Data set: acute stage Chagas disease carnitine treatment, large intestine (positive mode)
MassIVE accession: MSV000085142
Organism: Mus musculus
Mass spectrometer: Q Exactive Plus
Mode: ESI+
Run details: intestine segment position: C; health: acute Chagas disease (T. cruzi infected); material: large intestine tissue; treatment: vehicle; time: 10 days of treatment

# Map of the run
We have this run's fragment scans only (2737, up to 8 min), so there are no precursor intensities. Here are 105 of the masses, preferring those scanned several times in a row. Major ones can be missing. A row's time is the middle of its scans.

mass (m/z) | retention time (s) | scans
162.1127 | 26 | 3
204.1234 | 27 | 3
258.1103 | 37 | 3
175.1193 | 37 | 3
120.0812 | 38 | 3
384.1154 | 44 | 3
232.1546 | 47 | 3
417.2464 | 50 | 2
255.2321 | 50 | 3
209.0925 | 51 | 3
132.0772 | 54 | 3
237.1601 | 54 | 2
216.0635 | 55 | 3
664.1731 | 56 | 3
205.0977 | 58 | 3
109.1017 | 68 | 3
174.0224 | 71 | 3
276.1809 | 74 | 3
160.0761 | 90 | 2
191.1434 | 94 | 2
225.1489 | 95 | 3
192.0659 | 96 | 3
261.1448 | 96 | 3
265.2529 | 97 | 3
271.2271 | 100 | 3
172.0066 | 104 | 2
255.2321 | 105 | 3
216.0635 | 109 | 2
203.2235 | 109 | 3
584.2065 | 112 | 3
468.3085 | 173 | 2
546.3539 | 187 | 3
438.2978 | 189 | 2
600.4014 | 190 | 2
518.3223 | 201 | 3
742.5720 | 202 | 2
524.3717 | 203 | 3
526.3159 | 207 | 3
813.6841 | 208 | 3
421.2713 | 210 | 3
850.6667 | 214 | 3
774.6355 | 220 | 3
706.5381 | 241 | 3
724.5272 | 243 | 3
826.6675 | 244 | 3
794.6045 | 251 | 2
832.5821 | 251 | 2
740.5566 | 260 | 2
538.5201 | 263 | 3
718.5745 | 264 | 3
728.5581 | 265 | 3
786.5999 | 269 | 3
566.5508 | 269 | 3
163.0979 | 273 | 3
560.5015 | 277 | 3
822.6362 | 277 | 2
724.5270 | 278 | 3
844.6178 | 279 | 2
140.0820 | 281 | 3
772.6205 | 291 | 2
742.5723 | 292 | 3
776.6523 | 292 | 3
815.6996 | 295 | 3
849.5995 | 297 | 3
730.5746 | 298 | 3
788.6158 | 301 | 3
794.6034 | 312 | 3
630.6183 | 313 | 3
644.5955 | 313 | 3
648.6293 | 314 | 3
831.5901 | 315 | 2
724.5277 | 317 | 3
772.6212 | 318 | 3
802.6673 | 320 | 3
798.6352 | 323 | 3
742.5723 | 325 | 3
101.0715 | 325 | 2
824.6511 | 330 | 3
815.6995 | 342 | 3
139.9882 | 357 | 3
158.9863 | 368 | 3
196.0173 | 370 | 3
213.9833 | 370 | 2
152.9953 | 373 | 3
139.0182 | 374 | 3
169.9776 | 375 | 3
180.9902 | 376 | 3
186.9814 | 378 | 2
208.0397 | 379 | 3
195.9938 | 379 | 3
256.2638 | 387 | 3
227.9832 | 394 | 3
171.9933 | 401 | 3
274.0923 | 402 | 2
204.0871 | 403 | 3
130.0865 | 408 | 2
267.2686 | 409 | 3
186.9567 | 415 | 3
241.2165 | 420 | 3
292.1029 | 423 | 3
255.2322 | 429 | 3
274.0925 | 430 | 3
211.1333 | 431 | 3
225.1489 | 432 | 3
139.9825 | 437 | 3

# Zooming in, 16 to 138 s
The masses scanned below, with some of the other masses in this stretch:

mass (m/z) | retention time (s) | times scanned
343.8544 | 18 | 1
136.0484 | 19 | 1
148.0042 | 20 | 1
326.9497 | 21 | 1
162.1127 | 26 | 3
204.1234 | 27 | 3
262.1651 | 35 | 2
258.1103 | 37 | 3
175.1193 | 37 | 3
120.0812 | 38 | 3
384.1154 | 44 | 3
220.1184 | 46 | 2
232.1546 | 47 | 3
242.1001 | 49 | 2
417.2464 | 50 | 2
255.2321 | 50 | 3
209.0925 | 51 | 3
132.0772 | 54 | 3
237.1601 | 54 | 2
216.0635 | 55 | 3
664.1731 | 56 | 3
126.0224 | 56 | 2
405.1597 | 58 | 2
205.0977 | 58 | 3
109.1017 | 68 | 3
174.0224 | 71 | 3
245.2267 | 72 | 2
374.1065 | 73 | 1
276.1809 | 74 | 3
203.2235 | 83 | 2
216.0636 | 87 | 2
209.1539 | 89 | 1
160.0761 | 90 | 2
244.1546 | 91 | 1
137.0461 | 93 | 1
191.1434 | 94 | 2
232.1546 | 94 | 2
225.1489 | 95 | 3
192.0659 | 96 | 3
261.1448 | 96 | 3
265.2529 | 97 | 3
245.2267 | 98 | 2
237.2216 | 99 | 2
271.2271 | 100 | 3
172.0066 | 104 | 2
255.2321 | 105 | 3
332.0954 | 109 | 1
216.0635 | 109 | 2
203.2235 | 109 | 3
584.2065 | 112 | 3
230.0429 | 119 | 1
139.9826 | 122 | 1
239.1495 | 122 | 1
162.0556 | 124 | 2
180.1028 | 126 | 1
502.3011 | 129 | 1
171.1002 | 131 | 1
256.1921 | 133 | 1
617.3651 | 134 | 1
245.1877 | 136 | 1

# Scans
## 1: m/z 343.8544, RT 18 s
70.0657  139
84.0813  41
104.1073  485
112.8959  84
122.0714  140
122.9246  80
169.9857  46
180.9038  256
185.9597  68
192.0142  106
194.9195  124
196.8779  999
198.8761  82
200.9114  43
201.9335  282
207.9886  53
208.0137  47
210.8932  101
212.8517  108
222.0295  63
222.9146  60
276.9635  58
Reads as inorganic or metal-containing ion.

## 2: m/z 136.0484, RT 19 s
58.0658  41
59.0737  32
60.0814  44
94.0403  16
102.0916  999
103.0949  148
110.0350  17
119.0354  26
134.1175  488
Composition C4H7N3NaO+; not identified further. Another ion of the same compound would help confirm this. Some main peaks are unassigned, so the spectrum may be mixed.

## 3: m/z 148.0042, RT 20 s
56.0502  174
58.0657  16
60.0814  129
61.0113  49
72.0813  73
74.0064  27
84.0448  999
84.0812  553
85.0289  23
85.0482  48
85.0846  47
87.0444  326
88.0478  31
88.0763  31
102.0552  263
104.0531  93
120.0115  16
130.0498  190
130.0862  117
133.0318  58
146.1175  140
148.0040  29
Best ion formula, uncertain: C2H7NNaO3S+. Another ion of the same compound would help confirm this. Some main peaks are unassigned, so the spectrum may be mixed.

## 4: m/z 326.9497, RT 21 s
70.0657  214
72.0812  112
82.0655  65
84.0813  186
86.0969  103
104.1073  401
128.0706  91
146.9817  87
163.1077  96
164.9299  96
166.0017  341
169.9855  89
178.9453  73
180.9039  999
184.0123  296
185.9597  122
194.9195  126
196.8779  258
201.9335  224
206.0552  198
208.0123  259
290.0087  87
Low-mass fragments fit 104.1073 C5H14NO+, 86.0969 C5H12N+, 84.0813 C5H10N+, 82.0655 C5H8N+, 72.0812 C4H10N+, 70.0657 C4H8N+. Commonly read as 104.1073 (choline), 84.0813 (lysine or pipecolate immonium), 70.0657 (proline immonium), though other structures fit.

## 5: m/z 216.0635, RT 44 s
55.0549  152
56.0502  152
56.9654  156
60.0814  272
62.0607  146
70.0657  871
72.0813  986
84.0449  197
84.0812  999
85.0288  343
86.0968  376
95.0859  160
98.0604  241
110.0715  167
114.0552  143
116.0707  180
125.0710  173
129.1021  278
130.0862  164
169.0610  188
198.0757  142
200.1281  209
Best ion formula, uncertain: C10H11NNaO3+. Another ion of the same compound would help confirm this.

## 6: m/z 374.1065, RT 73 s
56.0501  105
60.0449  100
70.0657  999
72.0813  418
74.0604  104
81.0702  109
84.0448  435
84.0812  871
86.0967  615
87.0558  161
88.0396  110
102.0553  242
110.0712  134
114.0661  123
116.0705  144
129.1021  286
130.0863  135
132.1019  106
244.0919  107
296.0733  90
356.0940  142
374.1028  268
Ion C13H21NNaO10+, likely [M+Na]+ of C13H21NO10; structure open. This scan alone may not settle the call.
Possible structures for C13H21NO10 [M+Na]+ (probability): N-Acetyl-9-O-acetylneuraminic acid, CC(=O)NC1C(O)CC(O)(C(=O)O)OC1C(O)C(O)COC(C)=O: 0.17; CC(=O)NC1C(OC(C)=O)CC(O)(C(=O)O)OC1C(O)C(O)CO: 0.14; 7-O-Acetyl-N-acetylneuraminic acid, CC(=O)NC1C(O)CC(O)(C(=O)O)OC1C(OC(C)=O)C(O)CO: 0.09; CC(=O)N(C(C)=O)C1C(O)CC(O)(C(=O)O)OC1C(O)C(O)CO: 0.03; other: 0.57
Fragment ions: 56.0501 C3H6N+; 60.0449 C2H6NO+; 70.0657 C4H8N+; 72.0813 C4H10N+; 74.0604 C3H8NO+; 81.0702 C6H9+; 84.0448 C4H6NO+; 84.0812 C5H10N+; 86.0967 C5H12N+; 88.0396 C3H6NO2+; 102.0553 C4H8NO2+; 116.0705 C5H10NO2+; 130.0863 C6H12NO2+; 132.1019 C6H14NO2+; 296.0733 C11H15NNaO7+ loss of C2H6O3; 374.1028 C13H21NNaO10+ precursor

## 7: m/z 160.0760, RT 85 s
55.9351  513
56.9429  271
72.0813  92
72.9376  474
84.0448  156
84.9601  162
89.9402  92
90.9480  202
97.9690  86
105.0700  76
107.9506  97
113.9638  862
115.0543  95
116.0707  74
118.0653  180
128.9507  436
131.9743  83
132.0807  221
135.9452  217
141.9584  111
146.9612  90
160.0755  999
Best ion formula, uncertain: C10H10NO+. Another ion of the same compound would help confirm this. Some main peaks are unassigned, so the spectrum may be mixed.

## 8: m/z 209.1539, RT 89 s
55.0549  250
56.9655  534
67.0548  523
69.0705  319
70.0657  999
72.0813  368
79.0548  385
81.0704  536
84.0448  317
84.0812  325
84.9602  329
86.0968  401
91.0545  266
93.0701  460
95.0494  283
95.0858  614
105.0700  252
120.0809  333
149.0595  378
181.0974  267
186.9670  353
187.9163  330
Low-mass fragments fit 105.0700 C8H9+, 95.0858 C7H11+, 95.0494 C6H7O+, 93.0701 C7H9+, 91.0545 C7H7+, 86.0968 C5H12N+, 81.0704 C6H9+, 79.0548 C6H7+, 72.0813 C4H10N+, 69.0705 C5H9+, 67.0548 C5H7+, 55.0549 C4H7+. Commonly read as 91.0545 (benzyl or tropylium), 86.0968 (leucine or isoleucine immonium), though other structures fit.

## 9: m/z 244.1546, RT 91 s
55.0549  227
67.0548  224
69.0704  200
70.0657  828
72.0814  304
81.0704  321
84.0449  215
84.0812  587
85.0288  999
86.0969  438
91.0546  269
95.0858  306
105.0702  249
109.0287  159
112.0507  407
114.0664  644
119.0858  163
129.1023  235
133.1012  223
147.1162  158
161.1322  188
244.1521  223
Best ion formula, uncertain: C12H22NO4+.
Fragment ions: 55.0549 C4H7+ loss of C8H15NO4; 67.0548 C5H7+ loss of C7H15NO4; 69.0704 C5H9+ loss of C7H13NO4; 70.0657 C4H8N+ loss of C8H14O4; 72.0814 C4H10N+ loss of C8H12O4; 81.0704 C6H9+ loss of C6H13NO4; 84.0449 C4H6NO+ loss of C8H16O3; 84.0812 C5H10N+ loss of C7H12O4; 85.0288 C4H5O2+ loss of C8H17NO2; 86.0969 C5H12N+ loss of C7H10O4; 91.0546 C7H7+; 95.0858 C7H11+ loss of C5H11NO4; 105.0702 C8H9+; 109.0287 C6H5O2+; 119.0858 C9H11+; 133.1012 C10H13+; 147.1162 C11H15+; 244.1521 C12H22NO4+ precursor

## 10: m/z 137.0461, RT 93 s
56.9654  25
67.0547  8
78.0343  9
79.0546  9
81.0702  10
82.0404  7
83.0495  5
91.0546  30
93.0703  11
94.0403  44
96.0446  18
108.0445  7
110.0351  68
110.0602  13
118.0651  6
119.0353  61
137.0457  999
Likely Hypoxanthine, Oc1ncnc2nc[nH]c12 or a close isomer (C5H4N4O, [M+H]+).
Possible structures for C5H4N4O [M+H]+ (probability): Hypoxanthine, Oc1ncnc2nc[nH]c12: 0.43; other: 0.57
Fragment ions: 82.0404 C3H4N3+ loss of C2HNO; 94.0403 C4H4N3+ loss of HNCO; 110.0351 C4H4N3O+ loss of HCN; 119.0353 C5H3N4+ loss of H2O; 137.0457 C5H5N4O+ precursor

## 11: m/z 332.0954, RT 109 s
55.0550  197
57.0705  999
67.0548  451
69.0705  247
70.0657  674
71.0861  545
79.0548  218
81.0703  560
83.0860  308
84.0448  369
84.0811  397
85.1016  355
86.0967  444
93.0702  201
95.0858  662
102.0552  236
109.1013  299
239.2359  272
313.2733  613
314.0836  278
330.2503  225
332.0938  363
[M+Na]+ of C11H19NO9; a weak lead is N-acetylneuraminate, CC(=O)NC1C(O)CC(O)(C(=O)O)OC1C(O)C(O)CO or something close to it. This scan alone may not settle the call.
Possible structures for C11H19NO9 [M+Na]+ (probability): N-acetylneuraminate, CC(=O)NC1C(O)CC(O)(C(=O)O)OC1C(O)C(O)CO: 0.17; CC(=O)NC(C(O)C(O)CO)C1OC(O)(C(=O)O)CC1O: 0.15; Aceneuramic acid, CC(=O)NC(C(O)CC(=O)C(=O)O)C(O)C(O)C(O)CO: 0.05; CC(=O)NC(O)(CC(=O)C(=O)O)CC(O)C(O)C(O)CO: 0.05; other: 0.58
Fragment ions: 55.0550 C4H7+; 57.0705 C4H9+; 67.0548 C5H7+; 69.0705 C5H9+; 70.0657 C4H8N+; 71.0861 C5H11+; 79.0548 C6H7+; 81.0703 C6H9+; 83.0860 C6H11+; 84.0448 C4H6NO+; 84.0811 C5H10N+; 85.1016 C6H13+; 86.0967 C5H12N+; 93.0702 C7H9+; 95.0858 C7H11+; 102.0552 C4H8NO2+; 109.1013 C8H13+; 314.0836 C11H17NNaO8+ loss of H2O; 332.0938 C11H19NNaO9+ precursor

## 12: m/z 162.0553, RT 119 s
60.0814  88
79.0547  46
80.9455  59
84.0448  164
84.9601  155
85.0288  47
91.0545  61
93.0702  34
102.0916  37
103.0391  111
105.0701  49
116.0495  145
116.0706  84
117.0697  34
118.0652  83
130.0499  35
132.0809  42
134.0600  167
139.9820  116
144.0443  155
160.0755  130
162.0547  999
Best ion formula, uncertain: C9H8NO2+. This scan alone may not settle the call.

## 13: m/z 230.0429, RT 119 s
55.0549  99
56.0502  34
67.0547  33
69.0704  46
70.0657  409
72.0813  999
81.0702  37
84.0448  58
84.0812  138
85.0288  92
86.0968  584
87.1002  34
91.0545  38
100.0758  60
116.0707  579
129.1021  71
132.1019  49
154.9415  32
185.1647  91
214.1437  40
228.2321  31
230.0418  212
Composition C10H9NNaO4+; not identified further. Another ion of the same compound would help confirm this. Some main peaks are unassigned, so the spectrum may be mixed.

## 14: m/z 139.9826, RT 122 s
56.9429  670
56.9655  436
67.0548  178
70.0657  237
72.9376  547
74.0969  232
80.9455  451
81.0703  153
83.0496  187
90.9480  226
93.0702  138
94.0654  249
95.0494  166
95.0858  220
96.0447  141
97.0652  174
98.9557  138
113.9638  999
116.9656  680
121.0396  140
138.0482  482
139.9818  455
Reads as inorganic or metal-containing ion. This scan alone may not settle the call.

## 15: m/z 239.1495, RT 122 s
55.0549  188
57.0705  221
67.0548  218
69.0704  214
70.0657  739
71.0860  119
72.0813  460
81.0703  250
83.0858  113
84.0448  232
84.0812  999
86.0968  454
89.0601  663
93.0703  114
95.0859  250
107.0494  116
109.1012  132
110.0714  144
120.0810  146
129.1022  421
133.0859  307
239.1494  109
Low-mass fragments fit 120.0810 C8H10N+, 110.0714 C5H8N3+, 89.0601 C4H9O2+, 86.0968 C5H12N+, 84.0812 C5H10N+, 84.0448 C4H6NO+, 72.0813 C4H10N+, 71.0860 C5H11+, 70.0657 C4H8N+, 57.0705 C4H9+. Commonly read as 89.0601 (polyethylene glycol unit), 86.0968 (leucine or isoleucine immonium), 84.0812 (lysine or pipecolate immonium), though other structures fit.

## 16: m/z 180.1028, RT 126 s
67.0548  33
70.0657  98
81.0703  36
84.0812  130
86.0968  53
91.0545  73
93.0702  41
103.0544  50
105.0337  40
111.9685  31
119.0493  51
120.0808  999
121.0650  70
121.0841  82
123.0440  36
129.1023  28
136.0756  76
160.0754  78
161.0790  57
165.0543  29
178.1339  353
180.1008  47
Ion C10H14NO2+, likely [M+H]+ of C10H13NO2; structure open.
Possible structures for C10H13NO2 [M+H]+ (probability): Methyl l-phenylalaninate, COC(=O)C(N)Cc1ccccc1: 0.48; other: 0.52
Fragment ions: 70.0657 C4H8N+ loss of C6H6O2; 84.0812 C5H10N+ loss of C5H4O2; 91.0545 C7H7+ loss of C3H7NO2; 93.0702 C7H9+ loss of C3H5NO2; 103.0544 C8H7+ loss of C2H7NO2; 119.0493 C8H7O+ loss of C2H7NO; 120.0808 C8H10N+ loss of C2H4O2; 121.0650 C8H9O+ loss of C2H5NO; 136.0756 C8H10NO+ loss of C2H4O; 180.1008 C10H14NO2+ precursor

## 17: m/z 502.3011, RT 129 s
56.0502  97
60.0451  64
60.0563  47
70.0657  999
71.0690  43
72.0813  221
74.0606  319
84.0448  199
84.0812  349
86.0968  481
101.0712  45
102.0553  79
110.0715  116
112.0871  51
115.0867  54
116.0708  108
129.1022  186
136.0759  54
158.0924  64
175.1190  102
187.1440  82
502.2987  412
Low-mass fragments fit 158.0924 C6H12N3O2+, 116.0708 C5H10NO2+, 115.0867 C5H11N2O+, 112.0871 C5H10N3+, 110.0715 C5H8N3+, 102.0553 C4H8NO2+, 86.0968 C5H12N+, 84.0812 C5H10N+, 84.0448 C4H6NO+, 74.0606 C3H8NO+, 72.0813 C4H10N+, 70.0657 C4H8N+, 60.0451 C2H6NO+, 56.0502 C3H6N+. Commonly read as 86.0968 (leucine or isoleucine immonium), 84.0812 (lysine or pipecolate immonium), 84.0448 (glutamate or glutamine fragment), though other structures fit.

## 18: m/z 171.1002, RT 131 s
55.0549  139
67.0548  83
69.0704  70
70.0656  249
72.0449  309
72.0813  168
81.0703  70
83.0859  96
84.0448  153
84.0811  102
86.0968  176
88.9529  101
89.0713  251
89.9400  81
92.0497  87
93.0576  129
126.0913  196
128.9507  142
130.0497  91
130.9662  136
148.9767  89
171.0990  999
Low-mass fragments fit 92.0497 C6H6N+, 83.0859 C6H11+, 81.0703 C6H9+, 69.0704 C5H9+, 67.0548 C5H7+.

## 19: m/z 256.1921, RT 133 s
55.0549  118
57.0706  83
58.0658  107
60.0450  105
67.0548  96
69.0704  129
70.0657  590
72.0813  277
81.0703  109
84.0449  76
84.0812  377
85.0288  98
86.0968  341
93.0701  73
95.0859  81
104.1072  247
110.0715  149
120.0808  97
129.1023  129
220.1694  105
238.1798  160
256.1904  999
Best ion formula, uncertain: C14H26NO3+. This scan alone may not settle the call.
Fragment ions: 55.0549 C4H7+; 57.0706 C4H9+ loss of C10H17NO3; 58.0658 C3H8N+ loss of C11H18O3; 60.0450 C2H6NO+ loss of C12H20O2; 67.0548 C5H7+ loss of C9H19NO3; 69.0704 C5H9+ loss of C9H17NO3; 70.0657 C4H8N+ loss of C10H18O3; 72.0813 C4H10N+ loss of C10H16O3; 81.0703 C6H9+ loss of C8H17NO3; 84.0449 C4H6NO+ loss of C10H20O2; 84.0812 C5H10N+ loss of C9H16O3; 85.0288 C4H5O2+ loss of C10H21NO; 86.0968 C5H12N+ loss of C9H14O3; 93.0701 C7H9+ loss of C7H17NO3; 95.0859 C7H11+ loss of C7H15NO3; 104.1072 C5H14NO+ loss of C9H12O2; 120.0808 C8H10N+; 220.1694 C14H22NO+ loss of 2 H2O; 238.1798 C14H24NO2+ loss of H2O; 256.1904 C14H26NO3+ precursor

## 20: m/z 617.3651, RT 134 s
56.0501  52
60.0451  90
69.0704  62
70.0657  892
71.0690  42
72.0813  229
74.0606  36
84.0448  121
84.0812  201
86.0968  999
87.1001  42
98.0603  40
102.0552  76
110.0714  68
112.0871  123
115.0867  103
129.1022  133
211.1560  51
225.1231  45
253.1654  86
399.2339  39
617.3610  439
Ion C26H49N8O9+, likely [M+H]+ of C26H48N8O9; structure open.
Fragment ions: 56.0501 C3H6N+; 60.0451 C2H6NO+; 69.0704 C5H9+; 70.0657 C4H8N+; 72.0813 C4H10N+; 84.0448 C4H6NO+; 84.0812 C5H10N+; 86.0968 C5H12N+; 98.0603 C5H8NO+; 102.0552 C4H8NO2+; 110.0714 C5H8N3+; 112.0871 C5H10N3+; 115.0867 C5H11N2O+; 129.1022 C6H13N2O+; 211.1560 C10H19N4O+; 225.1231 C11H17N2O3+; 617.3610 C26H49N8O9+ precursor

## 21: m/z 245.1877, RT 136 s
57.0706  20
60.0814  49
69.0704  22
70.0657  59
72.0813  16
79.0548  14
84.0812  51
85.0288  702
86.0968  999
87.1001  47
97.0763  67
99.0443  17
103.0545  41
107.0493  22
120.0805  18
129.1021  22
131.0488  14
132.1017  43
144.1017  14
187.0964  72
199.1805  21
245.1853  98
[M+H]+ of C12H24N2O3; a weak lead is Leucylleucine, CC(C)CC(N)C(=O)NC(CC(C)C)C(=O)O or something close to it.
Fragment ions: 60.0814 C3H10N+ loss of C9H15NO3; 70.0657 C4H8N+ loss of C8H17NO3; 84.0812 C5H10N+ loss of C7H15NO3; 85.0288 C4H5O2+ loss of C8H20N2O; 86.0968 C5H12N+ loss of C7H13NO3; 97.0763 C5H9N2+ loss of C7H16O3; 103.0545 C8H7+; 132.1017 C6H14NO2+ loss of C6H11NO; 245.1853 C12H25N2O3+ precursor

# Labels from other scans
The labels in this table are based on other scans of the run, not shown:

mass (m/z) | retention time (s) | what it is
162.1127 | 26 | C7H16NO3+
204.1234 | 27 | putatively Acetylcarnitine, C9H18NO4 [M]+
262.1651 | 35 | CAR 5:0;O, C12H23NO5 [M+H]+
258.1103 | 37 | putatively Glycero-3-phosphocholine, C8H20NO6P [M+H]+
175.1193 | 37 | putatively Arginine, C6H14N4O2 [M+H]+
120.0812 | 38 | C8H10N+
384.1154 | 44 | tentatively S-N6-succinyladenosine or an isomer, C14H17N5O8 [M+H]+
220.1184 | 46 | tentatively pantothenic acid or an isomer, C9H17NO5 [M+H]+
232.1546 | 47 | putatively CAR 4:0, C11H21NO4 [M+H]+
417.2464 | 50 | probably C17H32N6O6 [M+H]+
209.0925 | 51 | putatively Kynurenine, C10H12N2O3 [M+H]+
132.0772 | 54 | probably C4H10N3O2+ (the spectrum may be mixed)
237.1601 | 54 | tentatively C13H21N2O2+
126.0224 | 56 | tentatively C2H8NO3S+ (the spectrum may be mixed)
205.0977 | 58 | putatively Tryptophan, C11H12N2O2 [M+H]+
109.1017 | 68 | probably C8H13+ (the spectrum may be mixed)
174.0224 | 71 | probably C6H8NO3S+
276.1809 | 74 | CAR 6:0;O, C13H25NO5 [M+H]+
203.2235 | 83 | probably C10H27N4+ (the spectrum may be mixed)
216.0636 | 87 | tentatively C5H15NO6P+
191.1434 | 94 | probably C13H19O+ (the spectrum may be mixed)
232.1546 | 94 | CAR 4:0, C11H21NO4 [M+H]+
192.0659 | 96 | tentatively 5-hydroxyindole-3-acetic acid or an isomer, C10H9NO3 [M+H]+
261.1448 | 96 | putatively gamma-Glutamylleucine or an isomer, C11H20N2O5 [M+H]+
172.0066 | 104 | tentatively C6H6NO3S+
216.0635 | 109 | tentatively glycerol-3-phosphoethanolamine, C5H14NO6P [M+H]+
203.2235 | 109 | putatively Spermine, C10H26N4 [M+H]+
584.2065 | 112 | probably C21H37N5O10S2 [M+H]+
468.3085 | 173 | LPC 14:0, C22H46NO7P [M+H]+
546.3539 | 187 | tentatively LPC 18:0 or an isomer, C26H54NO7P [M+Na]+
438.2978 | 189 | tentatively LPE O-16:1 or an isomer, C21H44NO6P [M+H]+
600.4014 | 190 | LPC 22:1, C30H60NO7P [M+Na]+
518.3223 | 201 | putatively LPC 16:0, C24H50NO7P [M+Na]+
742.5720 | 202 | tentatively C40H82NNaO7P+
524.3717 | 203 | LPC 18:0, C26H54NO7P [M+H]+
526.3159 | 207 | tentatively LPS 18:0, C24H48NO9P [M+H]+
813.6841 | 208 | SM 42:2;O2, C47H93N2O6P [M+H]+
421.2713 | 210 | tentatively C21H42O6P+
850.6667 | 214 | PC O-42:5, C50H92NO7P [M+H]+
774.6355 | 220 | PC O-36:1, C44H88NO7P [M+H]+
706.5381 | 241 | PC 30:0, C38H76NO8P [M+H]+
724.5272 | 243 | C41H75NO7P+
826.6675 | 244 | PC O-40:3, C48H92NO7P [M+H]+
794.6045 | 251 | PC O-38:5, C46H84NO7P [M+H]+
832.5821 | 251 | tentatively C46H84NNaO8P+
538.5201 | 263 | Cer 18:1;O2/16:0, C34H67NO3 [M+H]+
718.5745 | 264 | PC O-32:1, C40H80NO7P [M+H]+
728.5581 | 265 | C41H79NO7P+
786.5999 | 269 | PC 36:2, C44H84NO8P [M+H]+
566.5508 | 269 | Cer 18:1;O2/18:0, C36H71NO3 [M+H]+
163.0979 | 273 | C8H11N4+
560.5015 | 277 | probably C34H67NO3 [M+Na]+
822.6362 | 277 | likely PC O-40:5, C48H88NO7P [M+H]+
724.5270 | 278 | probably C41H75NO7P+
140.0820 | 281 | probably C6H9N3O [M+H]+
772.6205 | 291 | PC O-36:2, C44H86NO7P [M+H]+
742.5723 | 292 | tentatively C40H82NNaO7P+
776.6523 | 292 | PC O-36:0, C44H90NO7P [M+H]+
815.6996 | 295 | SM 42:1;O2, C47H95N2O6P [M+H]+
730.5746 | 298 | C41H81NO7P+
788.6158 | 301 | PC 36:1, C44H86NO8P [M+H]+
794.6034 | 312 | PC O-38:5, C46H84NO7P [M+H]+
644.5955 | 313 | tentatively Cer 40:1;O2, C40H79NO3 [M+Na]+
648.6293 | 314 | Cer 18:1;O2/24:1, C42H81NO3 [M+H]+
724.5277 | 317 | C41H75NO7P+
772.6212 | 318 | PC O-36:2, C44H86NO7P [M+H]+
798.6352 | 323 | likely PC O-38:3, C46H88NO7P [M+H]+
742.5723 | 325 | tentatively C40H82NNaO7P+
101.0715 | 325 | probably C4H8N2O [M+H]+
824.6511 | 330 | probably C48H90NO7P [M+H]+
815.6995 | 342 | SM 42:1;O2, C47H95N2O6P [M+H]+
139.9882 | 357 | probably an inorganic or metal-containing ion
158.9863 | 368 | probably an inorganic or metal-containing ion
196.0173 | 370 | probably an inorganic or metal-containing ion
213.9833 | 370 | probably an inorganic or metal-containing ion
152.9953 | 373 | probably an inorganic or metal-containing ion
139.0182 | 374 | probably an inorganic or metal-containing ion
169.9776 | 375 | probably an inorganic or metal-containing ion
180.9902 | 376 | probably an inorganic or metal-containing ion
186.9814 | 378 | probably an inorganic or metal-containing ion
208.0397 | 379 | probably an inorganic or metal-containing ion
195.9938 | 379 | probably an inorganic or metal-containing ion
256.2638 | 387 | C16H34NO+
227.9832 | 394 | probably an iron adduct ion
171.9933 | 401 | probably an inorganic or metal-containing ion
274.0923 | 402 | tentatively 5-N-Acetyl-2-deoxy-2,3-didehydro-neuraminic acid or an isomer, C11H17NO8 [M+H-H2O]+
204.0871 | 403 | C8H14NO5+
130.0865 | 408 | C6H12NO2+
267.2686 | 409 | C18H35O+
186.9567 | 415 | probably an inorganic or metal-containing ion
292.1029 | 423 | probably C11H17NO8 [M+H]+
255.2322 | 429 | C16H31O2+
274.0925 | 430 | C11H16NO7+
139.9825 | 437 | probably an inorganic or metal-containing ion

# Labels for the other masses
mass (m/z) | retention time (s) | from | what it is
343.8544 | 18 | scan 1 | probably an inorganic or metal-containing ion
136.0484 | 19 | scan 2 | probably C4H7N3NaO+ (the spectrum may be mixed)
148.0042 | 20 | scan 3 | tentatively C2H7NNaO3S+ (the spectrum may be mixed)
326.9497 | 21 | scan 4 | unassigned
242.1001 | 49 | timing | probably [M+Na]+ of the molecule that gives 220.1184 (tentatively pantothenic acid or an isomer)
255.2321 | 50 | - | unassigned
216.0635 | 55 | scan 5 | tentatively C10H11NNaO3+
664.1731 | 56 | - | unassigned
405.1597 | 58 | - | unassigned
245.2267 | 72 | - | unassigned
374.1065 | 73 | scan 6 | probably C13H21NO10 [M+Na]+
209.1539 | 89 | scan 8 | unassigned
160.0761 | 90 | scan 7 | tentatively C10H10NO+ (the spectrum may be mixed)
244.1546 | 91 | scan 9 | tentatively C12H22NO4+
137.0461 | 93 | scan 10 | likely Hypoxanthine or an isomer, C5H4N4O [M+H]+
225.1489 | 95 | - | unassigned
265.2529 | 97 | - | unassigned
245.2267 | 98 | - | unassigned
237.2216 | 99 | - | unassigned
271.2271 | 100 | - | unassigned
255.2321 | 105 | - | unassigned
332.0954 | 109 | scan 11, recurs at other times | tentatively N-acetylneuraminate or an isomer, C11H19NO9 [M+Na]+ (perhaps background, or a peak's tail)
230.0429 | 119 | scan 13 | probably C10H9NNaO4+ (the spectrum may be mixed)
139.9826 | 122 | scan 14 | probably an inorganic or metal-containing ion
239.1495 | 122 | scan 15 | unassigned
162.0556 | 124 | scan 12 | tentatively C9H8NO2+
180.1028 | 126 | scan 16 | probably C10H13NO2 [M+H]+
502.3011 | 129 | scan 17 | unassigned
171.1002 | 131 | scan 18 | unassigned
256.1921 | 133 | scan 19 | tentatively C14H26NO3+
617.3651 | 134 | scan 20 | probably C26H48N8O9 [M+H]+
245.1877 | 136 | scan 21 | tentatively Leucylleucine or an isomer, C12H24N2O3 [M+H]+
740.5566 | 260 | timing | probably [M+Na]+ of the molecule that gives 718.5745 (PC O-32:1)
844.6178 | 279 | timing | probably [M+Na]+ of the molecule that gives 822.6362 (likely PC O-40:5)
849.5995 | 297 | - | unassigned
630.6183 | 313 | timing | probably [M+H-H2O]+ of the molecule that gives 648.6293 (Cer 18:1;O2/24:1)
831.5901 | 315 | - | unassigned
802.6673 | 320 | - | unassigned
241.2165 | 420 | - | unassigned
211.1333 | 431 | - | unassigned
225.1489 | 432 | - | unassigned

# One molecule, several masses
- At 46 s, 2 masses probably come from one molecule, tentatively pantothenic acid or an isomer (C9H17NO5): 220.1184 [M+H]+ and 242.1001 [M+Na]+.
- At 264 s, 2 masses probably come from one molecule, PC O-32:1 (C40H80NO7P): 718.5745 [M+H]+ and 740.5566 [M+Na]+.
- At 277 s, 2 masses probably come from one molecule, likely PC O-40:5 (C48H88NO7P): 822.6362 [M+H]+ and 844.6178 [M+Na]+.
- At 314 s, 2 masses probably come from one molecule, Cer 18:1;O2/24:1 (C42H81NO3): 648.6293 [M+H]+ and 630.6183 [M+H-H2O]+.